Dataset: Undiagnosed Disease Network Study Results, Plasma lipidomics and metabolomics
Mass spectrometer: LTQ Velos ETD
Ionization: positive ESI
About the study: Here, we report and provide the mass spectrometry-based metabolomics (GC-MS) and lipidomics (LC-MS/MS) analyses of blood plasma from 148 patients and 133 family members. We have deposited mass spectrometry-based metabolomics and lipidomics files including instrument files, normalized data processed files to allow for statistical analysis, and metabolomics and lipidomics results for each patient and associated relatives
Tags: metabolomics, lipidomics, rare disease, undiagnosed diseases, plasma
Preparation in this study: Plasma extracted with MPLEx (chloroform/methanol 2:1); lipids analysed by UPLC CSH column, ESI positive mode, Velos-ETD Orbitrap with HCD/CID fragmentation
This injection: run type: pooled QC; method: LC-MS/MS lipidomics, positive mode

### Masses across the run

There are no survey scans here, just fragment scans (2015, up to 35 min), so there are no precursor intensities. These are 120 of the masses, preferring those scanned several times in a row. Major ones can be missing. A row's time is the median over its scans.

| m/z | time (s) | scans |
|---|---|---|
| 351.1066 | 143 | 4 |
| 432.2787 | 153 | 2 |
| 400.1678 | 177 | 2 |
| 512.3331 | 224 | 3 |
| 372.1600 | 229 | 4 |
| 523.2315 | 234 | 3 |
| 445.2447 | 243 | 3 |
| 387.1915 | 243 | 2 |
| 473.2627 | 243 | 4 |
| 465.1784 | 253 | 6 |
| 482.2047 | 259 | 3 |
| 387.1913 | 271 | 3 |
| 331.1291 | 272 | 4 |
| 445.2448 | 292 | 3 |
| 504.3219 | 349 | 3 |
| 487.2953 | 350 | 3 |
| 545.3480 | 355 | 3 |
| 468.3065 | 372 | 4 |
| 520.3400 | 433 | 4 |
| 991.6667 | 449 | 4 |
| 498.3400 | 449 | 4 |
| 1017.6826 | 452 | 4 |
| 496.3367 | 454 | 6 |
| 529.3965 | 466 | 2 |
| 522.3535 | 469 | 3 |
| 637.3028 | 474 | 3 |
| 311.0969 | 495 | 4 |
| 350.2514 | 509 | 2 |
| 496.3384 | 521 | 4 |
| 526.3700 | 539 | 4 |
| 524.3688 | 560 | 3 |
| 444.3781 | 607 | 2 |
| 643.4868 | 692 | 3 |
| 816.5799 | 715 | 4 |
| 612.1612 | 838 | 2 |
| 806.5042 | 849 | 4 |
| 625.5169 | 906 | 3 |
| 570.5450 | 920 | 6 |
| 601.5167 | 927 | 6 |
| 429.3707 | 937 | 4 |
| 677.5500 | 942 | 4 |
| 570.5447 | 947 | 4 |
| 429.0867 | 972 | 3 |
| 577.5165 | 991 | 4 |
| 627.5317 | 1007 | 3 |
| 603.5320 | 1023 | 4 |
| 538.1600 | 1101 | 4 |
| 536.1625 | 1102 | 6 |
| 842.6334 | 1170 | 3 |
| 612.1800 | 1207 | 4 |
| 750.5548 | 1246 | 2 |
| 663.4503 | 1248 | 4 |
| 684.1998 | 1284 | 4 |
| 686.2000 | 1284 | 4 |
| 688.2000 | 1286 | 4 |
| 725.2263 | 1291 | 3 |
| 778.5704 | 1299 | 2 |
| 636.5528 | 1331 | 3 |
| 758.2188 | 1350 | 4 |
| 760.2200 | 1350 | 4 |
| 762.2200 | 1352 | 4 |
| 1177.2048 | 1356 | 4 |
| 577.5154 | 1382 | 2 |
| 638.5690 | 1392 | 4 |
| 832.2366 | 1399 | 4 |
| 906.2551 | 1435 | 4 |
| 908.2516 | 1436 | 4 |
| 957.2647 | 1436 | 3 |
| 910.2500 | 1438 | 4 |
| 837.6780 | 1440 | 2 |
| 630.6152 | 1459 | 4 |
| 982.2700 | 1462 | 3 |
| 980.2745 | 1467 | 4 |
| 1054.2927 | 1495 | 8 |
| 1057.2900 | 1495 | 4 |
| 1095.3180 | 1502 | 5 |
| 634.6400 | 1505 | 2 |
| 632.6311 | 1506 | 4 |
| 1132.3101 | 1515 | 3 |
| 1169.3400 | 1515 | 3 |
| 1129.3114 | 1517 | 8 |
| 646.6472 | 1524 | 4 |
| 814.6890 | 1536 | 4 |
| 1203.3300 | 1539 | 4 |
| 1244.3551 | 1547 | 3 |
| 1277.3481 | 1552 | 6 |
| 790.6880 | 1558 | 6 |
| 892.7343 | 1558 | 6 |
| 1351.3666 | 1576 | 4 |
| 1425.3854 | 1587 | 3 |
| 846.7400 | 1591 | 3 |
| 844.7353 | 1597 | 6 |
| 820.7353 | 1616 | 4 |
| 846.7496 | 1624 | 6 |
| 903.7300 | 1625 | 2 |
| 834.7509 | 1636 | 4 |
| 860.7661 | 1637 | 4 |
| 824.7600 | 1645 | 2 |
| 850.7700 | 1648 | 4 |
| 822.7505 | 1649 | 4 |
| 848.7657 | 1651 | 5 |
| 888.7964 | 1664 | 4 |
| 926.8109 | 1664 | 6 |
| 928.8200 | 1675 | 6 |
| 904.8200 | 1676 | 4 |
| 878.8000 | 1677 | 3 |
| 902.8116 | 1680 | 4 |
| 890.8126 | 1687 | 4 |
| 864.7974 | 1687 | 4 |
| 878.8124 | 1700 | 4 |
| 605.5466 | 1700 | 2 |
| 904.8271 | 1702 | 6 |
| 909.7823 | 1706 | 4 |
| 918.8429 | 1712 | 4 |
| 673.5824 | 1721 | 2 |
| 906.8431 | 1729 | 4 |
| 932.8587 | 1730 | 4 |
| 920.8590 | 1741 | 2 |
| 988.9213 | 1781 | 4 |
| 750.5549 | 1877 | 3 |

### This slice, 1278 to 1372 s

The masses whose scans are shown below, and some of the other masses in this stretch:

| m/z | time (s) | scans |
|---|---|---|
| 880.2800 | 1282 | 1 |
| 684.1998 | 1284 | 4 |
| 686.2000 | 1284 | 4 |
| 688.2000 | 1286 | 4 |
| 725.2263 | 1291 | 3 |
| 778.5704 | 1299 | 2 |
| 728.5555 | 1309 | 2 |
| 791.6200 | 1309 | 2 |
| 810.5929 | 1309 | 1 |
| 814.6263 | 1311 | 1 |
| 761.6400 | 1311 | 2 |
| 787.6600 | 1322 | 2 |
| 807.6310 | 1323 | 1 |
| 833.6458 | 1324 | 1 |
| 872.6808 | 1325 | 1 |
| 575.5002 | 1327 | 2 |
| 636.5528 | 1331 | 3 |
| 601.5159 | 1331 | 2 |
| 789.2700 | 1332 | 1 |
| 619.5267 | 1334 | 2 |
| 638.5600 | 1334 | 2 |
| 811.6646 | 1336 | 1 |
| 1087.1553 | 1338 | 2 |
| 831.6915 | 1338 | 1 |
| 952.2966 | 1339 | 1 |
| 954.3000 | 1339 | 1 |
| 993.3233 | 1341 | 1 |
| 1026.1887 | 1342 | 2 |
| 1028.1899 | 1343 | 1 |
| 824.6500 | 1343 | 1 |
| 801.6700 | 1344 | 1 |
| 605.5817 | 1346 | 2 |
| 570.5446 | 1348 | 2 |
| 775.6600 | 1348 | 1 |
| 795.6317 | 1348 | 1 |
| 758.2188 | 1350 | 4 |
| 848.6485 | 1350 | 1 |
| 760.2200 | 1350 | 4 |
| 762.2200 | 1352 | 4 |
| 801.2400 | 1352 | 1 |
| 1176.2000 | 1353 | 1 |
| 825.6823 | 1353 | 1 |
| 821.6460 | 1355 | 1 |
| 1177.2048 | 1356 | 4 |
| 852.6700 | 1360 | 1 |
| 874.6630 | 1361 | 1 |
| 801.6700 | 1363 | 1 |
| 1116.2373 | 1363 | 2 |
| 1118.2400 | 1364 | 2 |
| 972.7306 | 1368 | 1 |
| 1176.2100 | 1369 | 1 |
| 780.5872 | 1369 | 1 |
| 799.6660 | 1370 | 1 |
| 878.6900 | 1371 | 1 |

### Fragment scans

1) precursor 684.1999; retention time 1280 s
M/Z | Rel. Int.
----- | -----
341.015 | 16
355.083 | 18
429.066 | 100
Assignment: Reads as siloxane background ion. This scan alone may not settle the call. Confidence 0.93.

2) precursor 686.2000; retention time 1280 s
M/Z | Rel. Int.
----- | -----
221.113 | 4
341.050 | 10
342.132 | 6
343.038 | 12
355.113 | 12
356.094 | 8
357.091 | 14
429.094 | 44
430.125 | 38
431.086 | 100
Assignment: Reads as siloxane background ion. This scan alone may not settle the call. Confidence 0.93.

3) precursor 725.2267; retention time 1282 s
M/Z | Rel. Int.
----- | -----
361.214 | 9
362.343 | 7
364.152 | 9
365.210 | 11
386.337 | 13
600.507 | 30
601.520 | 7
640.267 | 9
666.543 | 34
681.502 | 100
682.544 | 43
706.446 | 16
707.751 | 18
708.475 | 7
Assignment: Tentative composition C33H41O18+. This scan alone may not settle the call. Some main peaks are unassigned, so the spectrum may be mixed.

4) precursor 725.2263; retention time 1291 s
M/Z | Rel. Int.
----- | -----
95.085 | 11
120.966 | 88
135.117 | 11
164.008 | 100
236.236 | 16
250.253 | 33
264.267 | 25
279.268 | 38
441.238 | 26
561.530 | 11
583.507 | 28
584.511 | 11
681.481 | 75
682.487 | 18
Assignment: Tentative composition C33H41O18+. This scan alone may not settle the call. Some main peaks are unassigned, so the spectrum may be mixed.

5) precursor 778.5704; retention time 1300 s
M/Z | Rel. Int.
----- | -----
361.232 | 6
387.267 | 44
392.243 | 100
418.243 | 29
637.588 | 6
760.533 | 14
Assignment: Composition C45H81NO7P+; not identified further. This scan alone may not settle the call.

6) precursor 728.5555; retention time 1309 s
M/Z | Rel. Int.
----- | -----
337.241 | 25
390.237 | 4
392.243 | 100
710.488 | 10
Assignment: Composition C41H79NO7P+; not identified further. This scan alone may not settle the call.

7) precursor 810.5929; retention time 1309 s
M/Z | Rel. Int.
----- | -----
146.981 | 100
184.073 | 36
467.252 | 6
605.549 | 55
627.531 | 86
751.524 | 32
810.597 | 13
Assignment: Mass differences fit C3H9N to 751.524. Composition C44H86NNaO8P+; not identified further. This scan alone may not settle the call. Confidence 0.91.

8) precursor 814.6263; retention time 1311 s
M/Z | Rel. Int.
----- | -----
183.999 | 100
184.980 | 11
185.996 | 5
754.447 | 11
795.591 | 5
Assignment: Tentative composition C46H89NO8P+. This scan alone may not settle the call. Confidence 0.59.

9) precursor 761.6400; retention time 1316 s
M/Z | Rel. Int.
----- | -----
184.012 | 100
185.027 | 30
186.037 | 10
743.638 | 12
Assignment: Tentative composition C43H88N2O6P+. The selected precursor is its M+2 isotope peak. Confidence 0.52.

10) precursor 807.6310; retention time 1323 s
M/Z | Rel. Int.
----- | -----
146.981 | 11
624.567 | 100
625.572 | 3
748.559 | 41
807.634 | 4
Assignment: Mass differences fit C3H9N to 748.559. Fragment formulas: 748.559 C42H80NNaO6P+, 146.981 C2H5NaO4P+. A weak lead: SM 40:2;O2, C45H89N2O6P, [M+Na]+. Confidence 0.51.

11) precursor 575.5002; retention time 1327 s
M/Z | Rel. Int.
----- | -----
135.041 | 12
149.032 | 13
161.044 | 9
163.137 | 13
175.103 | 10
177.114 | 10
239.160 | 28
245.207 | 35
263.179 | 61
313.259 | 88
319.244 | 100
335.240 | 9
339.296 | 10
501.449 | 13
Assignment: Composition C37H67O4+; not identified further. This scan alone may not settle the call. Some main peaks are unassigned, so the spectrum may be mixed.

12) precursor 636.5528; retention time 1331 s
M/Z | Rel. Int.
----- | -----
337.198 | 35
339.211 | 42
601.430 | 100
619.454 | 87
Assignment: Composition C39H74NO5+; not identified further. This scan alone may not settle the call. Some main peaks are unassigned, so the spectrum may be mixed.

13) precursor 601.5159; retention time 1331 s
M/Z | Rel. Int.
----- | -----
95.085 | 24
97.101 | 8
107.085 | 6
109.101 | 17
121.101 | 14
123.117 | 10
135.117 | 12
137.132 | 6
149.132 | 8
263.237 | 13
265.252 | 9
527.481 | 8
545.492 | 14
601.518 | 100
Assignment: Tentative composition C39H69O4+. Confidence 0.85.

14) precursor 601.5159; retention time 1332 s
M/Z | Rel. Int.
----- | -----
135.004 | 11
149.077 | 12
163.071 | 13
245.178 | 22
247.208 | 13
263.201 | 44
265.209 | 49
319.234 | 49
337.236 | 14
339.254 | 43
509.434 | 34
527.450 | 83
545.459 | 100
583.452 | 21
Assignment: Tentative composition C39H69O4+. This scan alone may not settle the call.

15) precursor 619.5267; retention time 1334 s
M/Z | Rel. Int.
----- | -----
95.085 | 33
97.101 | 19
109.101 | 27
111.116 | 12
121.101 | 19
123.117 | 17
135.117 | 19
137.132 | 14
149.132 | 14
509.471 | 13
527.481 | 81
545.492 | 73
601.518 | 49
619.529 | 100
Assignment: Mass differences fit H2O to 601.518. Likely formula C39H70O5 ([M+H]+, ion C39H71O5+). Confidence 0.85.

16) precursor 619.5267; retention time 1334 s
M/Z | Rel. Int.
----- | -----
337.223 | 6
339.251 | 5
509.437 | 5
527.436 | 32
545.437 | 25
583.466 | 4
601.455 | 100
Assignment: Tentative composition C39H71O5+. This scan alone may not settle the call. Some main peaks are unassigned, so the spectrum may be mixed.

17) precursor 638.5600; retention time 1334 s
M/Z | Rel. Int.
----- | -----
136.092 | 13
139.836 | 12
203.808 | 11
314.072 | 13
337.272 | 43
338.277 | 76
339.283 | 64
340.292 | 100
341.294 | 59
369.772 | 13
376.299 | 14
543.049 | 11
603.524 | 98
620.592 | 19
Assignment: Mass differences fit H2O + NH3 to 603.524. Tentative composition C39H74NO5+. The selected precursor is its M+2 isotope peak.

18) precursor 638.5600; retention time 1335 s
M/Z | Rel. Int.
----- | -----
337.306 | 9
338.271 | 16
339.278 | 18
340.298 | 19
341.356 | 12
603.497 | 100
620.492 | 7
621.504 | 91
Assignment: Tentative composition C39H74NO5+. The selected precursor is its M+2 isotope peak.

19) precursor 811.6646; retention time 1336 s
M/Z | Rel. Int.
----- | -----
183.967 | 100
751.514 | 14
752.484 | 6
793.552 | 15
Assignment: Composition C47H92N2O6P+; not identified further. This ion alone may not settle the call.

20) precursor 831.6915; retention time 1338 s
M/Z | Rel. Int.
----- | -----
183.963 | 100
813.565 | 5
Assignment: Likely formula C47H95N2O7P ([M+H]+, ion C47H96N2O7P+). This scan alone may not settle the call. Confidence 0.79.

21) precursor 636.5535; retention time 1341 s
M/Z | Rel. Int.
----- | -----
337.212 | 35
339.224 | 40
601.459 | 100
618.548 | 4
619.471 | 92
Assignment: Elutes with scan 15, and together they fit one molecule, C39H70O5, as [M+H]+ there and [M+NH4]+ here. The ion is then C39H74NO5+.

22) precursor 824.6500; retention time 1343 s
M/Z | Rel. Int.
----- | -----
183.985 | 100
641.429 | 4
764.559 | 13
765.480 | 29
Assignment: Composition C48H91NO7P+; not identified further. This scan alone may not settle the call. Some main peaks are unassigned, so the spectrum may be mixed.

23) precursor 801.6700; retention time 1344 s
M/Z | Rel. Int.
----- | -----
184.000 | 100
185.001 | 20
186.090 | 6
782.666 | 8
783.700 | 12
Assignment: A weak lead: SM 41:2;O2, C46H91N2O6P, [M+H]+. The selected precursor is its M+2 isotope peak. Confidence 0.52.

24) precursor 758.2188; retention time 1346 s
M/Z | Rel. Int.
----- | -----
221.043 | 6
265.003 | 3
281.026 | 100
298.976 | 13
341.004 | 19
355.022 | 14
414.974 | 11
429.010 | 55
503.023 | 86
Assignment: Reads as siloxane background ion. This scan alone may not settle the call. Confidence 0.93.

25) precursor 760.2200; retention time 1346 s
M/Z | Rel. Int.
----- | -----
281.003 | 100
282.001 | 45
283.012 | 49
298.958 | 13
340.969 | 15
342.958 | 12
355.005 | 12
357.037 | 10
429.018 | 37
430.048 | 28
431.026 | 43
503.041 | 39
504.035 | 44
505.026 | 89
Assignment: Reads as siloxane background ion. This scan alone may not settle the call. Confidence 0.93.

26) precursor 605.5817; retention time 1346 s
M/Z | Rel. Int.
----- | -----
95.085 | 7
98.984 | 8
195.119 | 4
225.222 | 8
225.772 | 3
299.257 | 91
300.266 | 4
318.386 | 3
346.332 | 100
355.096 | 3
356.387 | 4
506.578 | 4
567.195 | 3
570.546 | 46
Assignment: Mass differences fit H2O + NH3 to 570.546. By mass alone: 95.085 C7H11+.

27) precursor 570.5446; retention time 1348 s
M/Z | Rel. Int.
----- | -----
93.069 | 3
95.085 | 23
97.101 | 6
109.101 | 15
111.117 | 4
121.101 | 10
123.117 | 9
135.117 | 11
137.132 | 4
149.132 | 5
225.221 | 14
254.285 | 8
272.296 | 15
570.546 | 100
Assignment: By mass alone: 135.117 C10H15+, 123.117 C9H15+, 121.101 C9H13+, 109.101 C8H13+, 95.085 C7H11+.

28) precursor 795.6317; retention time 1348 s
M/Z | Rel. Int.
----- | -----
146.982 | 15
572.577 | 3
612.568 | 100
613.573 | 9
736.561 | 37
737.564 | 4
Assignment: Mass differences fit C3H9N to 736.561. Assigned ions: 736.561 C41H80NNaO6P+, 146.982 C2H5NaO4P+. Likely formula C44H89N2O6P ([M+Na]+, ion C44H89N2NaO6P+). Confidence 0.78. Likely class: Sphingolipids.

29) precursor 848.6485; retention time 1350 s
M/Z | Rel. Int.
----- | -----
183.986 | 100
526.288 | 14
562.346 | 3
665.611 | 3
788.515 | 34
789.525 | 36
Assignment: Tentative composition C50H91NO7P+. This scan alone may not settle the call.

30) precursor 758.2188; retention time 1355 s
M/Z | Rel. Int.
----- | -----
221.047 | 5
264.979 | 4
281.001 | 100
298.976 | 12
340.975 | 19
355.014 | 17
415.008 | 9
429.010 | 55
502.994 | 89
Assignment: Reads as siloxane background ion. This scan alone may not settle the call. Confidence 0.93.

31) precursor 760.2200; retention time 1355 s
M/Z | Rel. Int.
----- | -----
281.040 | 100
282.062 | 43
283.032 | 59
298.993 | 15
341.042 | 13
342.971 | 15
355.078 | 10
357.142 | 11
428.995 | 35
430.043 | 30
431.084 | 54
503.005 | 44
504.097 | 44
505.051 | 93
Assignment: Reads as siloxane background ion. This scan alone may not settle the call. Confidence 0.92.

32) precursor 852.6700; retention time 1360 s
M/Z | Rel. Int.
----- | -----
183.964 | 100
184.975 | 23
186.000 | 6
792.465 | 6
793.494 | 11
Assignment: Tentative composition C50H93NO7P+. The selected precursor is its M+2 isotope peak. Confidence 0.63.

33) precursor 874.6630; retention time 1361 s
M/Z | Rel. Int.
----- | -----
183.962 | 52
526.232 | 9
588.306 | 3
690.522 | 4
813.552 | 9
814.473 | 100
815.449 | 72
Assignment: Composition C52H93NO7P+; not identified further. This scan alone may not settle the call. Some main peaks are unassigned, so the spectrum may be mixed.

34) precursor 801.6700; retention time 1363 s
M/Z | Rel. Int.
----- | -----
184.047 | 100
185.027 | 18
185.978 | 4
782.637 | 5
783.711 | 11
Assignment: Tentative composition C46H92N2O6P+. The selected precursor is its M+2 isotope peak.

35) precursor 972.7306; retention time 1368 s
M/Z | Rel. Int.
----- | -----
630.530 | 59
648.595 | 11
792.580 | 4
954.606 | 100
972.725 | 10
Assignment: Composition C54H102NO13+; not identified further. This scan alone may not settle the call. Some main peaks are unassigned, so the spectrum may be mixed.

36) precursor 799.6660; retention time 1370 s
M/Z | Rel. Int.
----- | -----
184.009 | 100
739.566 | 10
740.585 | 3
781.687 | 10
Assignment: Tentative composition C46H92N2O6P+. This scan alone may not settle the call.

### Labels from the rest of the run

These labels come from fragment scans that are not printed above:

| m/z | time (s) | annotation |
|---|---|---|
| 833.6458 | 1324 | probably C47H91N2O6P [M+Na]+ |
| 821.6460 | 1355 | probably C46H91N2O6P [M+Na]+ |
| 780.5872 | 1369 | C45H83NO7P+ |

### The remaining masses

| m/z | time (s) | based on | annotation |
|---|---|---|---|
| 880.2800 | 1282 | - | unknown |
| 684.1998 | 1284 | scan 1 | probably a siloxane background ion |
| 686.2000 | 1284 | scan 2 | probably a siloxane background ion |
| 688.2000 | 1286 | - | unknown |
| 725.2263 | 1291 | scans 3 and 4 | tentatively C33H41O18+ (the spectrum may be mixed) |
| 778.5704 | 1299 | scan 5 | probably C45H81NO7P+ |
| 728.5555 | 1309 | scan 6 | probably C41H79NO7P+ |
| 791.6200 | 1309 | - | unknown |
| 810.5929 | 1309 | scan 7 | probably C44H86NNaO8P+ |
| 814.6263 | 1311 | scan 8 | tentatively C46H89NO8P+ |
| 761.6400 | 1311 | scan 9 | perhaps an isotope peak of C43H88N2O6P+ |
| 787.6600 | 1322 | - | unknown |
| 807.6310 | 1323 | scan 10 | tentatively SM 40:2;O2, C45H89N2O6P [M+Na]+ |
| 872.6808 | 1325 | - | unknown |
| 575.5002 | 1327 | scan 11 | probably C37H67O4+ (the spectrum may be mixed) |
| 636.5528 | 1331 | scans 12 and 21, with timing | probably [M+NH4]+ of the molecule that gives 619.5267 (C39H70O5) |
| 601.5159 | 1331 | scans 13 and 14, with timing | probably [M+H-H2O]+ of the molecule that gives 619.5267 (C39H70O5) |
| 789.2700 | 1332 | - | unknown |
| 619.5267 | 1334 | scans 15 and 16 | probably C39H70O5 [M+H]+ |
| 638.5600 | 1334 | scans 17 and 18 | perhaps an isotope peak of C39H74NO5+ |
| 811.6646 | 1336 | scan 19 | probably C47H92N2O6P+ |
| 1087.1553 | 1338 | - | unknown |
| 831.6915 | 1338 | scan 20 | probably C47H95N2O7P [M+H]+ |
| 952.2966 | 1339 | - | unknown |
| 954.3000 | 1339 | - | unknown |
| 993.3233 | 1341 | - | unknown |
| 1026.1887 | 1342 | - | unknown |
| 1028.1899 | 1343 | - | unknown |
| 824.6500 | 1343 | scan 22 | probably C48H91NO7P+ (the spectrum may be mixed) |
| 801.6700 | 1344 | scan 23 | perhaps an isotope peak of C46H92N2O6P+ |
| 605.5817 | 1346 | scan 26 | unknown |
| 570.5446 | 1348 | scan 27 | unknown |
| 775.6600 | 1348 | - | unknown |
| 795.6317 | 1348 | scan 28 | probably C44H89N2O6P [M+Na]+ |
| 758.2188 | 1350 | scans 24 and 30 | probably a siloxane background ion |
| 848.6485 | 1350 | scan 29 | tentatively C50H91NO7P+ |
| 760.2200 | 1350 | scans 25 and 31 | probably a siloxane background ion |
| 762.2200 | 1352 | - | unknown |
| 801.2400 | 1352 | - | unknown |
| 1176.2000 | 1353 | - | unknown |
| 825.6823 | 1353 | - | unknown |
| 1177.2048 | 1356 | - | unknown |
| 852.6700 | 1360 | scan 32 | perhaps an isotope peak of C50H93NO7P+ |
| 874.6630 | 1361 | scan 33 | probably C52H93NO7P+ (the spectrum may be mixed) |
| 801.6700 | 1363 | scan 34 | perhaps an isotope peak of C46H92N2O6P+ |
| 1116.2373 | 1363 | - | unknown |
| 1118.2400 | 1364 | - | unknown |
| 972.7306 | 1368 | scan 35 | probably C54H102NO13+ (the spectrum may be mixed) |
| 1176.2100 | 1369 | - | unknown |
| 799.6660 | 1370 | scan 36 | tentatively C46H92N2O6P+ |
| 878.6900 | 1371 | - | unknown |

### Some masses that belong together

- At 1334 s, 3 masses probably come from one molecule, C39H70O5: 619.5267 [M+H]+, 636.5528 [M+NH4]+ and 601.5159 [M+H-H2O]+.